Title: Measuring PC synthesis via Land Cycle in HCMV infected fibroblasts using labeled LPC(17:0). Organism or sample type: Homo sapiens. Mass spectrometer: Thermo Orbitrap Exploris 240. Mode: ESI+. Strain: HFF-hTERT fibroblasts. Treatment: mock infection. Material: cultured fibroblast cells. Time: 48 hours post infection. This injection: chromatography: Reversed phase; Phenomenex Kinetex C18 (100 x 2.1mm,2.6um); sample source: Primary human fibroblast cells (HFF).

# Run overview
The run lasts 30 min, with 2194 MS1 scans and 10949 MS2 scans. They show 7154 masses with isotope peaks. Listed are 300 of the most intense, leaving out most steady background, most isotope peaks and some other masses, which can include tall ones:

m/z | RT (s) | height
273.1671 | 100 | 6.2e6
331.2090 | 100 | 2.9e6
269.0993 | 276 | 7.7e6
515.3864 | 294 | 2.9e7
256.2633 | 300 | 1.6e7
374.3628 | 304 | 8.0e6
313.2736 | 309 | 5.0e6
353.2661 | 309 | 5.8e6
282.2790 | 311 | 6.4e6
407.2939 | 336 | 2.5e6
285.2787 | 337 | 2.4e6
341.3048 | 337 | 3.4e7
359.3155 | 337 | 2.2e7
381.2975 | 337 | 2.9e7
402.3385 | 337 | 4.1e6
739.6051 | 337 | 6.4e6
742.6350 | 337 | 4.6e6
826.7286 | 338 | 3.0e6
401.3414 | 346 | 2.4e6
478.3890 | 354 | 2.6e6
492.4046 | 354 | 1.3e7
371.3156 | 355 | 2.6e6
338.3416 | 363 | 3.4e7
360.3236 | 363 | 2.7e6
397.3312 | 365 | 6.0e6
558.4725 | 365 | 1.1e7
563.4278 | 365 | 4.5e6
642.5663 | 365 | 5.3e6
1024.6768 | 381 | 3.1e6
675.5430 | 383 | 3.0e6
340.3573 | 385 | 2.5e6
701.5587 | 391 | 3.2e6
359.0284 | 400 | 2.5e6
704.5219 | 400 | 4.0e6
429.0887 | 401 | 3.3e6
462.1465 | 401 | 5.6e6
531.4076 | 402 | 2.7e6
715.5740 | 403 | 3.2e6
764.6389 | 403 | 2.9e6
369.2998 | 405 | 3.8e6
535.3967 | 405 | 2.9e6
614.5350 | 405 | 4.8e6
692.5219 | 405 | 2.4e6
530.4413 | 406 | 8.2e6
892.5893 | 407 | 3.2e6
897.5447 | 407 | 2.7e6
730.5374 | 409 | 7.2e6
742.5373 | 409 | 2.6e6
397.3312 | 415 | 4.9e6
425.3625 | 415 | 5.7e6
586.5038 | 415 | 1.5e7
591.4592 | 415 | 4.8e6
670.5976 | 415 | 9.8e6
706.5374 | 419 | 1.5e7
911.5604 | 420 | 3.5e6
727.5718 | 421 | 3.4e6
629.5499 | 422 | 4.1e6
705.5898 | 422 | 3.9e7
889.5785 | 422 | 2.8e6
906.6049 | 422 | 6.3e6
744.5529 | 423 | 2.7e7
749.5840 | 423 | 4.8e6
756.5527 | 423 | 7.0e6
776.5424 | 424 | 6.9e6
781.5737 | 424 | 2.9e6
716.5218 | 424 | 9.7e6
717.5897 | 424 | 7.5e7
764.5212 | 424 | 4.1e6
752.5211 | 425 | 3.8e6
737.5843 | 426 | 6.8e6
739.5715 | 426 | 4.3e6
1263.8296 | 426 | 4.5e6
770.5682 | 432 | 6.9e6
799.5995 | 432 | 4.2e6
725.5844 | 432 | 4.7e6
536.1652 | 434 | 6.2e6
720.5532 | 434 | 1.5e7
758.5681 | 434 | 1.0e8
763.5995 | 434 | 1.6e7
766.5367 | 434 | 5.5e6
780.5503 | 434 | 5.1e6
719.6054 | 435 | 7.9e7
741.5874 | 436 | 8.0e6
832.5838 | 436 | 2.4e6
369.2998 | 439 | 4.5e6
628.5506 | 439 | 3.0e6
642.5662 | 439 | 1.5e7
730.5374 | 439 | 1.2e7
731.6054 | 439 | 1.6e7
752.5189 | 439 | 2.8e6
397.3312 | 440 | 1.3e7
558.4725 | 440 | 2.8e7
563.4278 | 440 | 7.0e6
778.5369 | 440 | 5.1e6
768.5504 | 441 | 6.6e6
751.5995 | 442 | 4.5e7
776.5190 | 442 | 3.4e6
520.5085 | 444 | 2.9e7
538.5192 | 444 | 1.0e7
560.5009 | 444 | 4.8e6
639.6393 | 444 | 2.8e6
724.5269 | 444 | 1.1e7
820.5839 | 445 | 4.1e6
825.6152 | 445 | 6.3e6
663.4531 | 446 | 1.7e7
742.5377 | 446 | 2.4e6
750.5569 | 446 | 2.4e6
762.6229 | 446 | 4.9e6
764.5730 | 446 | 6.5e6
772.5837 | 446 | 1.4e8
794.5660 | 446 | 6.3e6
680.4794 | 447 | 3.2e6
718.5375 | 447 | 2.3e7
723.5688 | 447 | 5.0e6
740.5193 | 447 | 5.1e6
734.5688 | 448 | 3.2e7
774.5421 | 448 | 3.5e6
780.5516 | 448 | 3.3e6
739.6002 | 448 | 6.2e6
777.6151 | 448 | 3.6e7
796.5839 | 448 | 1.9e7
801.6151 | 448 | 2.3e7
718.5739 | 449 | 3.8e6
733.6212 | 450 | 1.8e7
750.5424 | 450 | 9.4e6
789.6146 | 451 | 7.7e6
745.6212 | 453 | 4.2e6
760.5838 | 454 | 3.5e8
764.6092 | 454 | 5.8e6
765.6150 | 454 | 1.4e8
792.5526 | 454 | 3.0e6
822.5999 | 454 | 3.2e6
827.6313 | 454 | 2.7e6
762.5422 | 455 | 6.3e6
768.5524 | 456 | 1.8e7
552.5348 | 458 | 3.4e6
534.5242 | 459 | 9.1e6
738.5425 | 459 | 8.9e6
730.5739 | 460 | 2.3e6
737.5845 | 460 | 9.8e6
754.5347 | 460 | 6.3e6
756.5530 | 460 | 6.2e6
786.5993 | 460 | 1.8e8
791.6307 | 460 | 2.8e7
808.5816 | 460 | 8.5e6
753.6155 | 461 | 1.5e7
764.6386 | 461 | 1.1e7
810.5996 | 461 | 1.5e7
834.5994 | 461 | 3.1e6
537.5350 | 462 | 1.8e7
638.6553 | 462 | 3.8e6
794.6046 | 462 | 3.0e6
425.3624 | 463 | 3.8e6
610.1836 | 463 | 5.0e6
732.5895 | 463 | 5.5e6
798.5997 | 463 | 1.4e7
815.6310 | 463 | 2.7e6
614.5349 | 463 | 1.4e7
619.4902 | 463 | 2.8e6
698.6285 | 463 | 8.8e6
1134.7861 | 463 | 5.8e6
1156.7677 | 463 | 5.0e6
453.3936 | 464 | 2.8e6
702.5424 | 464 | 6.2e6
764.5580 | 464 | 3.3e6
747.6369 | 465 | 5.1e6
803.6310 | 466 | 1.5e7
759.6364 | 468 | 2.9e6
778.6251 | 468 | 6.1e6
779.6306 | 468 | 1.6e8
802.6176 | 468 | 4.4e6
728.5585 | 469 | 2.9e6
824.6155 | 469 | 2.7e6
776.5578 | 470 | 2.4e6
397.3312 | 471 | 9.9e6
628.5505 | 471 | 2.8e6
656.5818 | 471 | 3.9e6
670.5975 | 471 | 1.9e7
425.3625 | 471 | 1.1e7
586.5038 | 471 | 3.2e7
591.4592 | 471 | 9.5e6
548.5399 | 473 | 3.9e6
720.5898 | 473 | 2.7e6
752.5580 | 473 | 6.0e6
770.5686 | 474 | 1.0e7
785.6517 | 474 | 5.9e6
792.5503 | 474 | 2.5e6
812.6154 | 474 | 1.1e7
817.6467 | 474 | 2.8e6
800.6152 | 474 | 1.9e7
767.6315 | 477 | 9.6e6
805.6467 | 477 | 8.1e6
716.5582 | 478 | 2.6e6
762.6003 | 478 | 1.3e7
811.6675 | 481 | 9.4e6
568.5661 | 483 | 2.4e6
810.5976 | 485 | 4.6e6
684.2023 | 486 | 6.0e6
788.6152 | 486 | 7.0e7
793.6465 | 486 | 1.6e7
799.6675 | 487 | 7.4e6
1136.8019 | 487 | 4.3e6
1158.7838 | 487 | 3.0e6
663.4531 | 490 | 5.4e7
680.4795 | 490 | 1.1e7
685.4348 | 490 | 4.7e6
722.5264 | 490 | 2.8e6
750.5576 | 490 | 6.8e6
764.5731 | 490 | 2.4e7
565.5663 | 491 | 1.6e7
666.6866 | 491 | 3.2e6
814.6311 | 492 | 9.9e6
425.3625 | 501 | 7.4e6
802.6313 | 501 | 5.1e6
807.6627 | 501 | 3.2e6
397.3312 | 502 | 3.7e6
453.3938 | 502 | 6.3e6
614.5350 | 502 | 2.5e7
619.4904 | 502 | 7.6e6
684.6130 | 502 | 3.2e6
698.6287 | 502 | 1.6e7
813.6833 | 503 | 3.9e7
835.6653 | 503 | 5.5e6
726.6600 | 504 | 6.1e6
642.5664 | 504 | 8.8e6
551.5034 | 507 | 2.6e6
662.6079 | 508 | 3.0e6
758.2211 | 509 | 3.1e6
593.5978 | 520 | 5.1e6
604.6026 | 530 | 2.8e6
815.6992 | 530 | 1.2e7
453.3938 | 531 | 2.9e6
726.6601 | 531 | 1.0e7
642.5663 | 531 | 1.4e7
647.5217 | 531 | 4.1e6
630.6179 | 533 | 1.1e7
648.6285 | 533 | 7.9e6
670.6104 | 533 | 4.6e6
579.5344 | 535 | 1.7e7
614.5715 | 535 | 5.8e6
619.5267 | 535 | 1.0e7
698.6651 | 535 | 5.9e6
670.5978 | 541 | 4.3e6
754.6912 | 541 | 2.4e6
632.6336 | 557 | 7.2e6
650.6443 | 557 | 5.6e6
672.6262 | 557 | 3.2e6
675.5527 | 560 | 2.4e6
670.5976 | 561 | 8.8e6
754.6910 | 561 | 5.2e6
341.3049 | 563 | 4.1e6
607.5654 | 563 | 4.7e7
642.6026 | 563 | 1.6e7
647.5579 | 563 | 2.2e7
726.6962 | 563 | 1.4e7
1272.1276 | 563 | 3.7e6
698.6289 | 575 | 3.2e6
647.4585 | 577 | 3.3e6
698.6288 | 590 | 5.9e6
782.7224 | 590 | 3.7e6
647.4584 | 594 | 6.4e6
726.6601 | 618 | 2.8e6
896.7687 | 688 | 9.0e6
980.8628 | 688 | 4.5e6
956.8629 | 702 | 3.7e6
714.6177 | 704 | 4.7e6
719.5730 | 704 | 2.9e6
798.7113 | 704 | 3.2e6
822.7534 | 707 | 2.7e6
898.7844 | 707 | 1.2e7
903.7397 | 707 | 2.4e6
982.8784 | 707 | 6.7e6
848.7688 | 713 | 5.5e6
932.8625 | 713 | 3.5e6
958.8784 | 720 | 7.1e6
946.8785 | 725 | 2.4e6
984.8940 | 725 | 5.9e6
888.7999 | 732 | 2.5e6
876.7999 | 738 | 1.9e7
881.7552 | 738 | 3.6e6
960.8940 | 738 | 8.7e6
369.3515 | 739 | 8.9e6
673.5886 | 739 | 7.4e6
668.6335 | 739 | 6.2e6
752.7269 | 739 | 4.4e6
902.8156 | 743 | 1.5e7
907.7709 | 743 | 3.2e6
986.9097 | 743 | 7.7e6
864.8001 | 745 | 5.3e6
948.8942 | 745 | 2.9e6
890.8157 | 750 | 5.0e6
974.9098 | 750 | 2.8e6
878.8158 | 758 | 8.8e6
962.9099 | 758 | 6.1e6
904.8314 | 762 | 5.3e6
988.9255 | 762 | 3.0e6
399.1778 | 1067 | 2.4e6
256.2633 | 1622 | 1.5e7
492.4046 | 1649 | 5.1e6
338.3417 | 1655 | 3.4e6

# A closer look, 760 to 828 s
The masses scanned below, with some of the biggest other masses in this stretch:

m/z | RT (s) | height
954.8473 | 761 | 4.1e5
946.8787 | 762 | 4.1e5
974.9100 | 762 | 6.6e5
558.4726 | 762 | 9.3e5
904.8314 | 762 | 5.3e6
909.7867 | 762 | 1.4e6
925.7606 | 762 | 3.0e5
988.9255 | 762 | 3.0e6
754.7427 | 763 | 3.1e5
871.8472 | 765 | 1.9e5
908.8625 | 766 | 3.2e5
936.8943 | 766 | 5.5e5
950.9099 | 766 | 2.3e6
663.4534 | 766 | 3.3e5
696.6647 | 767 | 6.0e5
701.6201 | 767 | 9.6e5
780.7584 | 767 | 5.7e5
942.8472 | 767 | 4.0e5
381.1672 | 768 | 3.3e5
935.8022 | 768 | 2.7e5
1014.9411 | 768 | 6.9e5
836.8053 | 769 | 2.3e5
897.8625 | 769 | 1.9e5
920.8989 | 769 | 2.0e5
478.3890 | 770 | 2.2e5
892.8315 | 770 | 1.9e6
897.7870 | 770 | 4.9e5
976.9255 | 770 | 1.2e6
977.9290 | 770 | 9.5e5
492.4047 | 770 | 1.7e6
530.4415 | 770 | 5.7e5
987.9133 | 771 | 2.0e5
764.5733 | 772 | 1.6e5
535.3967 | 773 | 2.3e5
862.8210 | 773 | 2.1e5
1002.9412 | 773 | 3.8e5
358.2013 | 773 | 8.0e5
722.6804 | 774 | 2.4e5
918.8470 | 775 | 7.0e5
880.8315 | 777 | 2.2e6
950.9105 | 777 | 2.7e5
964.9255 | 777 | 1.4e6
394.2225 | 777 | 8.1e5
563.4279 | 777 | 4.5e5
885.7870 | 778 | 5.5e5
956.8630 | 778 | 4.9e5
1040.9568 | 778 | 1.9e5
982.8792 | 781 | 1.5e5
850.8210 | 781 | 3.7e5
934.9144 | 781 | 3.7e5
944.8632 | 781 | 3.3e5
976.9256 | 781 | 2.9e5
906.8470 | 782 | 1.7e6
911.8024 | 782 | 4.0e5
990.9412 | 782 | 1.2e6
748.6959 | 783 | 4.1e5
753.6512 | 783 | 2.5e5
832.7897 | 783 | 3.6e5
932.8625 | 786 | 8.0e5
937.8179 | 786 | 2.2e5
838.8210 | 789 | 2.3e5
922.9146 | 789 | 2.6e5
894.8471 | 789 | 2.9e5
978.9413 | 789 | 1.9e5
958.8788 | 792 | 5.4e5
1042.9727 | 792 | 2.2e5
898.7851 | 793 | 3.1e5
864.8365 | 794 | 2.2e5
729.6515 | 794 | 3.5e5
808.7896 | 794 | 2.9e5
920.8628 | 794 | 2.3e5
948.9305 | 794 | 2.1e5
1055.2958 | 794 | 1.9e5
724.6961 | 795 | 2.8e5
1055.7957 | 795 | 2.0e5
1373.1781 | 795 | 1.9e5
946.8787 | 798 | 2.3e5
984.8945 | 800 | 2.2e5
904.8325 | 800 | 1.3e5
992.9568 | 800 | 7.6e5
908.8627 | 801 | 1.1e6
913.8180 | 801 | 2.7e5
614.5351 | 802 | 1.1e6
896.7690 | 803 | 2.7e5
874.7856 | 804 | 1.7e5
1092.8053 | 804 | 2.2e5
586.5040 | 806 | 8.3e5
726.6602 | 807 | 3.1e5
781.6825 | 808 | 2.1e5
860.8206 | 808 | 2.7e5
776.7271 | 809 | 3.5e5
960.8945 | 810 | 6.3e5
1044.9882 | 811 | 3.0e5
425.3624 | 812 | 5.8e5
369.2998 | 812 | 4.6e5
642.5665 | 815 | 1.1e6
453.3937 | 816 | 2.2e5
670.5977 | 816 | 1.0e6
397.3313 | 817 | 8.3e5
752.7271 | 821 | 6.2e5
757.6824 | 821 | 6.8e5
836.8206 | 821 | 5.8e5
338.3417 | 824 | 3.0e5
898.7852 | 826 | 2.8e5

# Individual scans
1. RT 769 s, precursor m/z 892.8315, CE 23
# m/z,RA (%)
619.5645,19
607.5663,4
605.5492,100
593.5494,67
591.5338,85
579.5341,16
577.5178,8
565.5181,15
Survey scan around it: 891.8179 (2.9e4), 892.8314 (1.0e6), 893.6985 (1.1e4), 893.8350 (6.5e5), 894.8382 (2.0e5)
Level 3: TG 53:1 | C56H106O6 | [M+NH4]+. Sum composition; the individual chains are not resolved.
Fragment ions:
619.5645 C40H75O4+
607.5663 C39H75O4+
605.5492 C39H73O4+
593.5494 C38H73O4+
591.5338 C38H71O4+
579.5341 C37H71O4+
577.5178 C37H69O4+
565.5181 C36H69O4+

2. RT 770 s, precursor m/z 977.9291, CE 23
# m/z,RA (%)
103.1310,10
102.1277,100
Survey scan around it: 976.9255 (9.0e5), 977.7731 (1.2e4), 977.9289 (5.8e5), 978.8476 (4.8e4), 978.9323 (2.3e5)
Tentative composition C62H122NO6+. What was isolated is the M+1 isotope of that ion.

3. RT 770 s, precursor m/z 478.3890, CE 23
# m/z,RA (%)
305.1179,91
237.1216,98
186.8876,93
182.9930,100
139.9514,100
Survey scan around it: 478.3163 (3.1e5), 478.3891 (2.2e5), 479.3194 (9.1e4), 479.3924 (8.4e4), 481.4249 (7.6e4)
Tentative composition C29H52NO4+. Some main peaks are unassigned, so the spectrum may be mixed. The spectrum may be mixed.

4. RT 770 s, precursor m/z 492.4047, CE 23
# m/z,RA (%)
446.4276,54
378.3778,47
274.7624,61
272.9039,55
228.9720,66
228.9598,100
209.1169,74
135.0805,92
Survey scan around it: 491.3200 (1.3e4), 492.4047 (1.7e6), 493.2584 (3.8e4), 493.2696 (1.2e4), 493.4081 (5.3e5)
Tentative composition C30H54NO4+. This scan alone may not settle the call. Some main peaks are unassigned, so the spectrum may be mixed.

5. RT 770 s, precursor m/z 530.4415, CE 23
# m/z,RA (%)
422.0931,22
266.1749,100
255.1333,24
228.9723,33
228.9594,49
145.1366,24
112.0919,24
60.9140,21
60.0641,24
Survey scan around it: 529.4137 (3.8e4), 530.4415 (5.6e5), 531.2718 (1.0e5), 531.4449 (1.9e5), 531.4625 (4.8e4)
Tentative composition C30H60NO6+. This scan alone may not settle the call. Some main peaks are unassigned, so the spectrum may be mixed.

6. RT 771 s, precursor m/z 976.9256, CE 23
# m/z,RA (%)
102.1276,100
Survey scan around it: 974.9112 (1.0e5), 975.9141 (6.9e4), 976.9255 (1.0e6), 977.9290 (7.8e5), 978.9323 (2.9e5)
Tentative composition C62H122NO6+.

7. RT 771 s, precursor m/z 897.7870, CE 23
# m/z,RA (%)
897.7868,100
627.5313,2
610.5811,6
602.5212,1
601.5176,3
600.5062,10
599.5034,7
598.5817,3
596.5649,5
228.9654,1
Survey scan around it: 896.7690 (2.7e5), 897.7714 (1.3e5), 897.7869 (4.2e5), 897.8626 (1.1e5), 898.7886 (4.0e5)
Appears at about the same time as scan 1, and together they fit one molecule, C56H106O6, as [M+NH4]+ there and [M+Na]+ here. The ion is then C56H106NaO6+.

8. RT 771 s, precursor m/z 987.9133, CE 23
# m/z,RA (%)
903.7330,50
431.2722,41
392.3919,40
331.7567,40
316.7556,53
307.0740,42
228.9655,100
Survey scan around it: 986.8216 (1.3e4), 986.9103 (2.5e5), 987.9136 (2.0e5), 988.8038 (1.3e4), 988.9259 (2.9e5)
Tentative composition C63H120NO6+. What was isolated is the M+1 isotope of that ion.

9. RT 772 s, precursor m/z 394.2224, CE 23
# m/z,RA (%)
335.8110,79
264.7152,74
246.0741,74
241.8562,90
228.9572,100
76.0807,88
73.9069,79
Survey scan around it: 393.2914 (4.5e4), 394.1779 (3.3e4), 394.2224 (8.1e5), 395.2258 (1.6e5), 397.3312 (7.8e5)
Tentative composition C21H32NO6+. This scan alone may not settle the call.

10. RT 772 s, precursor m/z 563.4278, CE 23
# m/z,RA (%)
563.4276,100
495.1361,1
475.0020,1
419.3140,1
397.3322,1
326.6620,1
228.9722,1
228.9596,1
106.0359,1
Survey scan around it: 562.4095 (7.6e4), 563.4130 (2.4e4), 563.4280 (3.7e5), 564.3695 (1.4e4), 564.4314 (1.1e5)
Tentative composition C32H60NaO6+.

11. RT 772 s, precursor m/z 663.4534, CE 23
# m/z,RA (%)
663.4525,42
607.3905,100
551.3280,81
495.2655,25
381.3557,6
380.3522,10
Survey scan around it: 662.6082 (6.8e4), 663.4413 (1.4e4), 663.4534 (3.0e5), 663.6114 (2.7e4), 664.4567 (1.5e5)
[M+H]+ of C42H63O4P, probably Tris(2,4-di-tert-butylphenyl)phosphate, CC(C)(C)c1ccc(OP(=O)(Oc2ccc(C(C)(C)C)cc2C(C)(C)C)Oc2ccc(C(C)(C)C)cc2C(C)(C)C)c(C(C)(C)C)c1. Likely class: Organic phosphoric acids and derivatives.
Fragment ions:
663.4525 precursor
607.3905 C38H56O4P+
551.3280 C34H48O4P+
495.2655 C30H40O4P+
Candidates for C42H63O4P [M+H]+, with the chance of each:
Tris(2,4-di-tert-butylphenyl)phosphate, CC(C)(C)c1ccc(OP(=O)(Oc2ccc(C(C)(C)C)cc2C(C)(C)C)Oc2ccc(C(C)(C)C)cc2C(C)(C)C)c(C(C)(C)C)c1 (0.78)
none of these (0.22)

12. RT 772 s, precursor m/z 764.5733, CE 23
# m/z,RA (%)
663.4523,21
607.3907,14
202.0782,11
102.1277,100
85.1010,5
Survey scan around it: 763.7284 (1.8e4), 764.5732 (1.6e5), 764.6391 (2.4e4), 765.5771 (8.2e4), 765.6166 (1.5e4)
No confident formula. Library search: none.

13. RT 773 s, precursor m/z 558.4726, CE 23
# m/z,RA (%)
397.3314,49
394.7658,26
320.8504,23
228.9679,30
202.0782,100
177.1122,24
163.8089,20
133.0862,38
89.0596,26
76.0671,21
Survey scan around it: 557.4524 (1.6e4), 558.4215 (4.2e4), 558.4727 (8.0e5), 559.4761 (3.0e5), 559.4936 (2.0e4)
Tentative composition C32H64NO6+.

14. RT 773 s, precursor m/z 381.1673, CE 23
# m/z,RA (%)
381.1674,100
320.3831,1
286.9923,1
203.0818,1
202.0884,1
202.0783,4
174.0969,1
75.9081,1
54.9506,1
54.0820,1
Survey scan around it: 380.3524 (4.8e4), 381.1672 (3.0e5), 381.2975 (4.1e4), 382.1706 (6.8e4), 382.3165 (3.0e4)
Tentative composition C21H26NaO5+. This ion alone may not settle the call.

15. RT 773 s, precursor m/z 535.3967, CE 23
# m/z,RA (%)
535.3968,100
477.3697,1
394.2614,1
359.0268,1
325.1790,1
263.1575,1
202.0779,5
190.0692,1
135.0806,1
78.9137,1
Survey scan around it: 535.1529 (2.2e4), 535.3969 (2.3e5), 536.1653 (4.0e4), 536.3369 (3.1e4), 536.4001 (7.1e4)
Tentative composition C30H56NaO6+. This ion alone may not settle the call.

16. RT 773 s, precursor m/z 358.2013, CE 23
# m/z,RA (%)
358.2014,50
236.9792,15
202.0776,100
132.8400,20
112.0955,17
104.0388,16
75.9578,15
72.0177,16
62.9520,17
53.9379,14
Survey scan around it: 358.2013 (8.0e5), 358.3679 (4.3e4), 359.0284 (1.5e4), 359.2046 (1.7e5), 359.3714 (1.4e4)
Composition C21H28NO4+; not identified further. This scan alone may not settle the call.

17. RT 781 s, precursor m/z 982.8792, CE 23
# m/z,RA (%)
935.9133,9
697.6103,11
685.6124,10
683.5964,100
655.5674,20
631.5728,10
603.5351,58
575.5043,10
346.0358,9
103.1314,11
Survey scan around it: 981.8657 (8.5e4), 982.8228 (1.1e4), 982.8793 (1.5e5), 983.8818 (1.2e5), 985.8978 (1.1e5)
Likely formula C63H112O6 ([M+NH4]+, ion C63H116NO6+). Likely class: Glycerolipids.
Fragment ions:
685.6124 C45H81O4+
683.5964 C45H79O4+
655.5674 C43H75O4+
603.5351 C39H71O4+
575.5043 C37H67O4+

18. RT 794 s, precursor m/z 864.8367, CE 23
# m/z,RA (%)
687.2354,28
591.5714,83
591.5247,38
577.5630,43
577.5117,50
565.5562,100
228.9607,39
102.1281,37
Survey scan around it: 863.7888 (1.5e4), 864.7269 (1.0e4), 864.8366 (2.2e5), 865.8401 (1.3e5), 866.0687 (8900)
Composition C55H110NO5+; not identified further.
Fragment ions:
591.5714 C39H75O3+
565.5562 C37H73O3+

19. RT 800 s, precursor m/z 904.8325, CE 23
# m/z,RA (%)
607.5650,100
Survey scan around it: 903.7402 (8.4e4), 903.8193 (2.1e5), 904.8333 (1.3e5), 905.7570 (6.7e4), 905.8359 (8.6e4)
Likely formula C57H106O6 ([M+NH4]+, ion C57H110NO6+). Likely class: Glycerolipids.
Fragment ions:
607.5650 C39H75O4+

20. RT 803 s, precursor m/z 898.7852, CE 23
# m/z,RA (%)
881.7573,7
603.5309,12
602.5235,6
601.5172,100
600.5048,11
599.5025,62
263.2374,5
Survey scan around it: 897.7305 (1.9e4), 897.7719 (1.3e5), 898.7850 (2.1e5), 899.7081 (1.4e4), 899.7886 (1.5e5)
Likely formula C57H100O6 ([M+NH4]+, ion C57H104NO6+). Likely class: Glycerolipids.
Fragment ions:
881.7573 C57H101O6+
601.5172 C39H69O4+
599.5025 C39H67O4+
263.2374 C18H31O+

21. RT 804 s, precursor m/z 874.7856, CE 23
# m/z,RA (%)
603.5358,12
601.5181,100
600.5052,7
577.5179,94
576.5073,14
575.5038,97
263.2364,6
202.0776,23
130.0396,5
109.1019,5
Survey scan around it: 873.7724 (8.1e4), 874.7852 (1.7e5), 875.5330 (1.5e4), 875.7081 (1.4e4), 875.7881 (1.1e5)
Level 3: TG 52:3 | C55H100O6 | [M+NH4]+. Only the total of carbons and double bonds is known.
Fragment ions:
603.5358 C39H71O4+
601.5181 C39H69O4+
577.5179 C37H69O4+
575.5038 C37H67O4+
263.2364 C18H31O+
202.0776 C16H10+•
109.1019 C8H13+

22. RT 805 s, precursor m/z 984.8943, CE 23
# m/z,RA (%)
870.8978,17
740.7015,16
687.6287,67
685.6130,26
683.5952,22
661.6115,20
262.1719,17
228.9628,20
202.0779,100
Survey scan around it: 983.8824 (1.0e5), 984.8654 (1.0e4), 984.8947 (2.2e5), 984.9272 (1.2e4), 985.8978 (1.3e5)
Likely formula C63H114O6 ([M+NH4]+, ion C63H118NO6+). Likely class: Glycerolipids.
Fragment ions:
870.8978 C59H116NO2+
740.7015 C50H92O3+•
687.6287 C45H83O4+
685.6130 C45H81O4+
683.5952 C45H79O4+
661.6115 C43H81O4+
262.1719 C20H22+•
202.0779 C16H10+•

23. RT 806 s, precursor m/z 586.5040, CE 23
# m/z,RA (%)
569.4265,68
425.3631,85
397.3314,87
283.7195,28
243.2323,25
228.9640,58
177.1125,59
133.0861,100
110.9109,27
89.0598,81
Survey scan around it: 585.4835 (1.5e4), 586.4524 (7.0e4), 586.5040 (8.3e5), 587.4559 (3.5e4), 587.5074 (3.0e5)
Tentative composition C34H68NO6+.
Fragment ions:
425.3631 C26H49O4+
397.3314 C24H45O4+
243.2323 C15H31O2+

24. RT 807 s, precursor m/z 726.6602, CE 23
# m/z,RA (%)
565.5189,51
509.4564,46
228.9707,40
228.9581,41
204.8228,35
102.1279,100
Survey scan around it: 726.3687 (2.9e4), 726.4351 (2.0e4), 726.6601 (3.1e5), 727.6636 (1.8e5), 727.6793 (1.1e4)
Composition C44H88NO6+; not identified further. Likely class: Glycerolipids.
Fragment ions:
565.5189 C36H69O4+
509.4564 C32H61O4+

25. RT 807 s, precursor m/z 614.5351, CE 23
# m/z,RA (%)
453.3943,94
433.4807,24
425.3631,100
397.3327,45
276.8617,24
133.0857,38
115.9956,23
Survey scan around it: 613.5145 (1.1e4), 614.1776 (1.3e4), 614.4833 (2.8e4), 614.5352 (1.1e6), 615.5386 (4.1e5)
Likely formula C36H68O6 ([M+NH4]+, ion C36H72NO6+). Likely class: Glycerolipids.
Fragment ions:
453.3943 C28H53O4+
425.3631 C26H49O4+

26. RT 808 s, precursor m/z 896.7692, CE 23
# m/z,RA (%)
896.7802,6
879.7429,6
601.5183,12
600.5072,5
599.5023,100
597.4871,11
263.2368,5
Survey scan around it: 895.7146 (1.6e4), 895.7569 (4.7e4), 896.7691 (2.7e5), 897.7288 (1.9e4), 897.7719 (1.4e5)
Lipid: TG 54:6 (C57H98O6, [M+NH4]+).
Fragment ions:
896.7802 precursor
879.7429 C57H99O6+
601.5183 C39H69O4+
599.5023 C39H67O4+
597.4871 C39H65O4+
263.2368 C18H31O+

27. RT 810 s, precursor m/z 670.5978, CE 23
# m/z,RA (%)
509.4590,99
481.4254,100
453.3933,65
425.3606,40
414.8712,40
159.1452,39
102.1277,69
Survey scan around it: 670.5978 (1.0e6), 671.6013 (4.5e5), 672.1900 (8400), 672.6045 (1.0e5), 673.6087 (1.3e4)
Composition C40H80NO6+; not identified further. Likely class: Glycerolipids.
Fragment ions:
481.4254 C30H57O4+
453.3933 C28H53O4+

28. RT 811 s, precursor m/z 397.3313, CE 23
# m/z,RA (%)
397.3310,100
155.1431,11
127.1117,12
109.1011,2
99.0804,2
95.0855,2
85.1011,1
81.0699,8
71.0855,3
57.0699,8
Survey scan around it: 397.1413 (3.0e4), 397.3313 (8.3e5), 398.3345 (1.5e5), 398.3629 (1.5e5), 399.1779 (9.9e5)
Composition C24H45O4+; not identified further. Likely class: Fatty Acyls. Possibly formed in the source.
Fragment ions:
397.3310 precursor
155.1431 C10H19O+
127.1117 C8H15O+
109.1011 C8H13+
99.0804 C6H11O+
95.0855 C7H11+
85.1011 C6H13+
81.0699 C6H9+
71.0855 C5H11+
57.0699 C4H9+

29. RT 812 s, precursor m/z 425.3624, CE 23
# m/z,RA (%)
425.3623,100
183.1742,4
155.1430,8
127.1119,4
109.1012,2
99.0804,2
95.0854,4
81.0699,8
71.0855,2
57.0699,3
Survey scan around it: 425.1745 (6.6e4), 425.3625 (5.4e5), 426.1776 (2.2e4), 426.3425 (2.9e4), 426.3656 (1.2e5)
Composition C26H49O4+; not identified further. Possibly formed in the source.
Fragment ions:
425.3623 precursor
183.1742 C12H23O+
155.1430 C10H19O+
127.1119 C8H15O+
109.1012 C8H13+
99.0804 C6H11O+
95.0854 C7H11+
81.0699 C6H9+
71.0855 C5H11+
57.0699 C4H9+

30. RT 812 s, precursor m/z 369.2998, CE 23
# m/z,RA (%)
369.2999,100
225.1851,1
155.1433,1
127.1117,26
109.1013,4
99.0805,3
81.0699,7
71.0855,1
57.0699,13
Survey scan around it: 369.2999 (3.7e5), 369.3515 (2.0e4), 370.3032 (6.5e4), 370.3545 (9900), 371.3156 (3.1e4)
Composition C22H41O4+; not identified further. Likely class: Fatty Acyls. Possibly formed in the source.
Fragment ions:
369.2999 precursor
225.1851 C14H25O2+
155.1433 C10H19O+
127.1117 C8H15O+
109.1013 C8H13+
99.0805 C6H11O+
81.0699 C6H9+
71.0855 C5H11+
57.0699 C4H9+

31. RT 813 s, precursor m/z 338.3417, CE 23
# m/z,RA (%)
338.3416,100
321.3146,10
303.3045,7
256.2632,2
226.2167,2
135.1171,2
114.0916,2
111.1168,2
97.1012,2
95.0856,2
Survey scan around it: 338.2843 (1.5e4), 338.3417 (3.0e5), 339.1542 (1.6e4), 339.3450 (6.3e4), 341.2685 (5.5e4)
Level 3: C22H43NO | [M+H]+ | FA 22:1 amide or isomer. Class: fatty acid amide.
Fragment ions:
338.3416 precursor
321.3146 C22H41O+
303.3045 C22H39+
256.2632 C16H34NO+
135.1171 C10H15+
114.0916 C6H12NO+
111.1168 C8H15+
97.1012 C7H13+
95.0856 C7H11+

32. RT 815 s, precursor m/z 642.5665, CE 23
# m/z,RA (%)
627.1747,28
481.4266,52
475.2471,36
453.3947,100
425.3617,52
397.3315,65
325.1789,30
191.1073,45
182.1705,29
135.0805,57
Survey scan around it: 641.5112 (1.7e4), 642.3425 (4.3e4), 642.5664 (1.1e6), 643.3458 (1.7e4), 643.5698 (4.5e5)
Tentative composition C38H76NO6+.
Fragment ions:
453.3947 C28H53O4+
425.3617 C26H49O4+
397.3315 C24H45O4+
191.1073 C12H15O2+
135.0805 C9H11O+

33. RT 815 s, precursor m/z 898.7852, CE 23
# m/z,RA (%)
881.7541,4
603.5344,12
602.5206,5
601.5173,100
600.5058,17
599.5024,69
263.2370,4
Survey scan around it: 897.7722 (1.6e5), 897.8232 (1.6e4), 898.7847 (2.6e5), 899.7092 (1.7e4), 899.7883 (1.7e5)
Level 3: TG 54:5 | C57H100O6 | [M+NH4]+.
Fragment ions:
603.5344 C39H71O4+
601.5173 C39H69O4+
599.5024 C39H67O4+
263.2370 C18H31O+

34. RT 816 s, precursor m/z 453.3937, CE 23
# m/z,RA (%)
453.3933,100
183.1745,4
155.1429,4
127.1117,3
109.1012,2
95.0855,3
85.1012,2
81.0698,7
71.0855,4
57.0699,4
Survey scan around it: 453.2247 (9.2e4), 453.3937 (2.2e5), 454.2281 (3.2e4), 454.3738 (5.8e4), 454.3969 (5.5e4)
Composition C28H53O4+; not identified further. Possibly formed in the source.
Fragment ions:
453.3933 precursor
183.1745 C12H23O+
155.1429 C10H19O+
127.1117 C8H15O+
109.1012 C8H13+
95.0855 C7H11+
85.1012 C6H13+
81.0698 C6H9+
71.0855 C5H11+
57.0699 C4H9+

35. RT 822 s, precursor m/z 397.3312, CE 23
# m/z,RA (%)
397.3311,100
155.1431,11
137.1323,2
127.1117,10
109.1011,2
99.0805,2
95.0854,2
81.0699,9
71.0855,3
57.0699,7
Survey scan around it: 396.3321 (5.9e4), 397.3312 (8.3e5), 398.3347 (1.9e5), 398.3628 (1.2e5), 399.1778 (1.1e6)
Composition C24H45O4+; not identified further. Likely class: Fatty Acyls. Possibly formed in the source.
Fragment ions:
397.3311 precursor
155.1431 C10H19O+
137.1323 C10H17+
127.1117 C8H15O+
109.1011 C8H13+
99.0805 C6H11O+
95.0854 C7H11+
81.0699 C6H9+
71.0855 C5H11+
57.0699 C4H9+

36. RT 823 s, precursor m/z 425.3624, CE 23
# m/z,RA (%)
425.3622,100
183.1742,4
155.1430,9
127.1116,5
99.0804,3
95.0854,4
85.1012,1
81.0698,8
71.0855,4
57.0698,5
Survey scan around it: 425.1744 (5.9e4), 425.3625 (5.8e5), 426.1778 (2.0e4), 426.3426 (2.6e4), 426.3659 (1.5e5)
Composition C26H49O4+; not identified further.
Fragment ions:
425.3622 precursor
183.1742 C12H23O+
155.1430 C10H19O+
127.1116 C8H15O+
99.0804 C6H11O+
95.0854 C7H11+
85.1012 C6H13+
81.0698 C6H9+
71.0855 C5H11+
57.0698 C4H9+

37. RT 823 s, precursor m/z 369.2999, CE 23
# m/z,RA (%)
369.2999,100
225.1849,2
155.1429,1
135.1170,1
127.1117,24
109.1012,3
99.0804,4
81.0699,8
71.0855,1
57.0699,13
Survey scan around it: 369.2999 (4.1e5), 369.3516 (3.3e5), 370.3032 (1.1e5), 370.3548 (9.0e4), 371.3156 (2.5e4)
Composition C22H41O4+; not identified further. Likely class: Fatty Acyls.
Fragment ions:
369.2999 precursor
225.1849 C14H25O2+
155.1429 C10H19O+
135.1170 C10H15+
127.1117 C8H15O+
109.1012 C8H13+
99.0804 C6H11O+
81.0699 C6H9+
71.0855 C5H11+
57.0699 C4H9+

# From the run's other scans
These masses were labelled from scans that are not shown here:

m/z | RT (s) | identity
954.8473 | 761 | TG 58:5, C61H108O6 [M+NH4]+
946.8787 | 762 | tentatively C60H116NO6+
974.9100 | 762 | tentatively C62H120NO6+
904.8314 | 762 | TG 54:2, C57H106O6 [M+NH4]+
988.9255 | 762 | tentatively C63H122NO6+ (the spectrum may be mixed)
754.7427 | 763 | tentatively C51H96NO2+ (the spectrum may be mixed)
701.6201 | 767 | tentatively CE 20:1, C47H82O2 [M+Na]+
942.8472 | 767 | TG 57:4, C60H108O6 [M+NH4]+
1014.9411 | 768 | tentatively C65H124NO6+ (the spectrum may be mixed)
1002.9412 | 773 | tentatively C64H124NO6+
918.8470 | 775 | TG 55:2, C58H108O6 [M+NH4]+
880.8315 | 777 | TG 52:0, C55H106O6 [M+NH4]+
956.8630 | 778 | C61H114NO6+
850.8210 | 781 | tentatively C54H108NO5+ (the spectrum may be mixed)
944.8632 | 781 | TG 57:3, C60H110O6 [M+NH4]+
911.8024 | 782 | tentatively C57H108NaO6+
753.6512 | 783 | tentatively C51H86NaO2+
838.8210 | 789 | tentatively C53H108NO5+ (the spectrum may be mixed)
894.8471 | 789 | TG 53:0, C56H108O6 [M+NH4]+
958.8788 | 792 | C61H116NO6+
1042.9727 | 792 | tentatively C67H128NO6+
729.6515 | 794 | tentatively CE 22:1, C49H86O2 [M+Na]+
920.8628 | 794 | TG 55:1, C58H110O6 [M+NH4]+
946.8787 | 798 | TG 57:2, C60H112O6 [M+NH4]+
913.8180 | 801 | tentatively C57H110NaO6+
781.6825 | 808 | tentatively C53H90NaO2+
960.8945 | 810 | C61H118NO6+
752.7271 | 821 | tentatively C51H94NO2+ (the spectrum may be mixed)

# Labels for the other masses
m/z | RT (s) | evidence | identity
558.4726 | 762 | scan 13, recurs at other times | tentatively C32H64NO6+ (perhaps background, or a peak's tail)
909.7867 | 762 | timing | probably [M+Na]+ of the molecule that gives 904.8314 (TG 54:2)
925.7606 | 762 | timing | probably [M+K]+ of the molecule that gives 904.8314 (TG 54:2)
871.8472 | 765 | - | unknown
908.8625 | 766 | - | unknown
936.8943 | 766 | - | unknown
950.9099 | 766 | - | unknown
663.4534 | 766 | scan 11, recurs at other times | likely Tris(2,4-di-tert-butylphenyl)phosphate, C42H63O4P [M+H]+, usually a lab contaminant (perhaps background, or a peak's tail)
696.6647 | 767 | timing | probably [M+NH4]+ of the molecule that gives 701.6201 (tentatively CE 20:1)
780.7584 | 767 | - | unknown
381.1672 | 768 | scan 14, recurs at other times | tentatively C21H26NaO5+ (perhaps background, or a peak's tail)
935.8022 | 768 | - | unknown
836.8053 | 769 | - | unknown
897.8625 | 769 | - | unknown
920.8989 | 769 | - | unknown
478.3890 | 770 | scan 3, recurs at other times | tentatively C29H52NO4+ (the spectrum may be mixed) (perhaps background, or a peak's tail)
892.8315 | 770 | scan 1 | TG 53:1, C56H106O6 [M+NH4]+
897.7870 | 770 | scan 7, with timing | probably [M+Na]+ of the molecule that gives 892.8315 (TG 53:1)
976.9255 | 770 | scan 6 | tentatively C62H122NO6+
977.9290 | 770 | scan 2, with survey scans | probably an isotope peak of 976.9255
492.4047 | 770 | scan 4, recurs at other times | tentatively C30H54NO4+ (the spectrum may be mixed) (perhaps background, or a peak's tail)
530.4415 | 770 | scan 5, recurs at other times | tentatively C30H60NO6+ (the spectrum may be mixed) (perhaps background, or a peak's tail)
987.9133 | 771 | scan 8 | perhaps an isotope peak of C63H120NO6+
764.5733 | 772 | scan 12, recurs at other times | unknown (perhaps background, or a peak's tail)
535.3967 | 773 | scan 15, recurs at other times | tentatively C30H56NaO6+ (perhaps background, or a peak's tail)
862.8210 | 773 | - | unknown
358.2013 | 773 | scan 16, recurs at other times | probably C21H28NO4+ (perhaps background, or a peak's tail)
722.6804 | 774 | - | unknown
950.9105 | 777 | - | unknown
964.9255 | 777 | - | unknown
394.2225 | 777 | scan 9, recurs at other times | tentatively C21H32NO6+ (perhaps background, or a peak's tail)
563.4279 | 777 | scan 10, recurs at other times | tentatively C32H60NaO6+ (perhaps background, or a peak's tail)
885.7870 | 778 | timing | probably [M+Na]+ of the molecule that gives 880.8315 (TG 52:0)
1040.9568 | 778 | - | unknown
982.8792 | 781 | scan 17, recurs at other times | probably C63H112O6 [M+NH4]+ (perhaps background, or a peak's tail)
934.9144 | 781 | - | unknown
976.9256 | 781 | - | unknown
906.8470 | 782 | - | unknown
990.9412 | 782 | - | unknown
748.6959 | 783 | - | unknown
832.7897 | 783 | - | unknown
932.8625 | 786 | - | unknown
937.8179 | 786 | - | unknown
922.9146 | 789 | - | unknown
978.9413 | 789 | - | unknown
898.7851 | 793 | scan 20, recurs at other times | probably C57H100O6 [M+NH4]+ (perhaps background, or a peak's tail)
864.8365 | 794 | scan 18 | C55H110NO5+
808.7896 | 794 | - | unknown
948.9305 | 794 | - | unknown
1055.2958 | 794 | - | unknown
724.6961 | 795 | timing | probably [M+NH4]+ of the molecule that gives 729.6515 (tentatively CE 22:1)
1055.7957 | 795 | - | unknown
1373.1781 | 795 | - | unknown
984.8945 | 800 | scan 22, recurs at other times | probably C63H114O6 [M+NH4]+ (perhaps background, or a peak's tail)
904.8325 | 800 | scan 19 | probably C57H106O6 [M+NH4]+
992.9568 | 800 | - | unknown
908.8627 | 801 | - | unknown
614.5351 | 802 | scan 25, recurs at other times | probably C36H68O6 [M+NH4]+ (perhaps background, or a peak's tail)
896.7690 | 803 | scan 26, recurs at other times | TG 54:6, C57H98O6 [M+NH4]+ (perhaps background, or a peak's tail)
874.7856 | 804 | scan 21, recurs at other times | TG 52:3, C55H100O6 [M+NH4]+ (perhaps background, or a peak's tail)
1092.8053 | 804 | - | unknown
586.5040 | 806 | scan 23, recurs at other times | tentatively C34H68NO6+ (perhaps background, or a peak's tail)
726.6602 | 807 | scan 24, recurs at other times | C44H88NO6+ (perhaps background, or a peak's tail)
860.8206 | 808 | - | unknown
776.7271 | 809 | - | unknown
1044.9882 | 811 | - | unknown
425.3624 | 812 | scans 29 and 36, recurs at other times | C26H49O4+ (perhaps background, or a peak's tail)
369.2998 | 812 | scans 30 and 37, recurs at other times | C22H41O4+ (perhaps background, or a peak's tail)
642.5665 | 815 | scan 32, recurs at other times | tentatively C38H76NO6+ (perhaps background, or a peak's tail)
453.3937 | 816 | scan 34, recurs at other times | C28H53O4+ (perhaps background, or a peak's tail)
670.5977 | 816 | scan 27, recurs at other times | C40H80NO6+ (perhaps background, or a peak's tail)
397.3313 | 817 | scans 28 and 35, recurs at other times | C24H45O4+ (perhaps background, or a peak's tail)
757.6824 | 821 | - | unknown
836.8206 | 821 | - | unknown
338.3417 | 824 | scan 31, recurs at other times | tentatively FA 22:1 amide or an isomer, C22H43NO [M+H]+, usually a lab contaminant (perhaps background, or a peak's tail)
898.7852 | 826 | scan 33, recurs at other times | TG 54:5, C57H100O6 [M+NH4]+ (perhaps background, or a peak's tail)

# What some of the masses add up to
- At 762 s, 3 masses probably come from one molecule, TG 54:2 (C57H106O6): 904.8314 [M+NH4]+, 909.7867 [M+Na]+ and 925.7606 [M+K]+.
- At 767 s, 2 masses probably come from one molecule, tentatively CE 20:1 (C47H82O2): 701.6201 [M+Na]+ and 696.6647 [M+NH4]+.
- At 770 s, 2 masses probably come from one molecule, TG 53:1 (C56H106O6): 892.8315 [M+NH4]+ and 897.7870 [M+Na]+.
- At 777 s, 2 masses probably come from one molecule, TG 52:0 (C55H106O6): 880.8315 [M+NH4]+ and 885.7870 [M+Na]+.
- At 794 s, 2 masses probably come from one molecule, tentatively CE 22:1 (C49H86O2): 729.6515 [M+Na]+ and 724.6961 [M+NH4]+.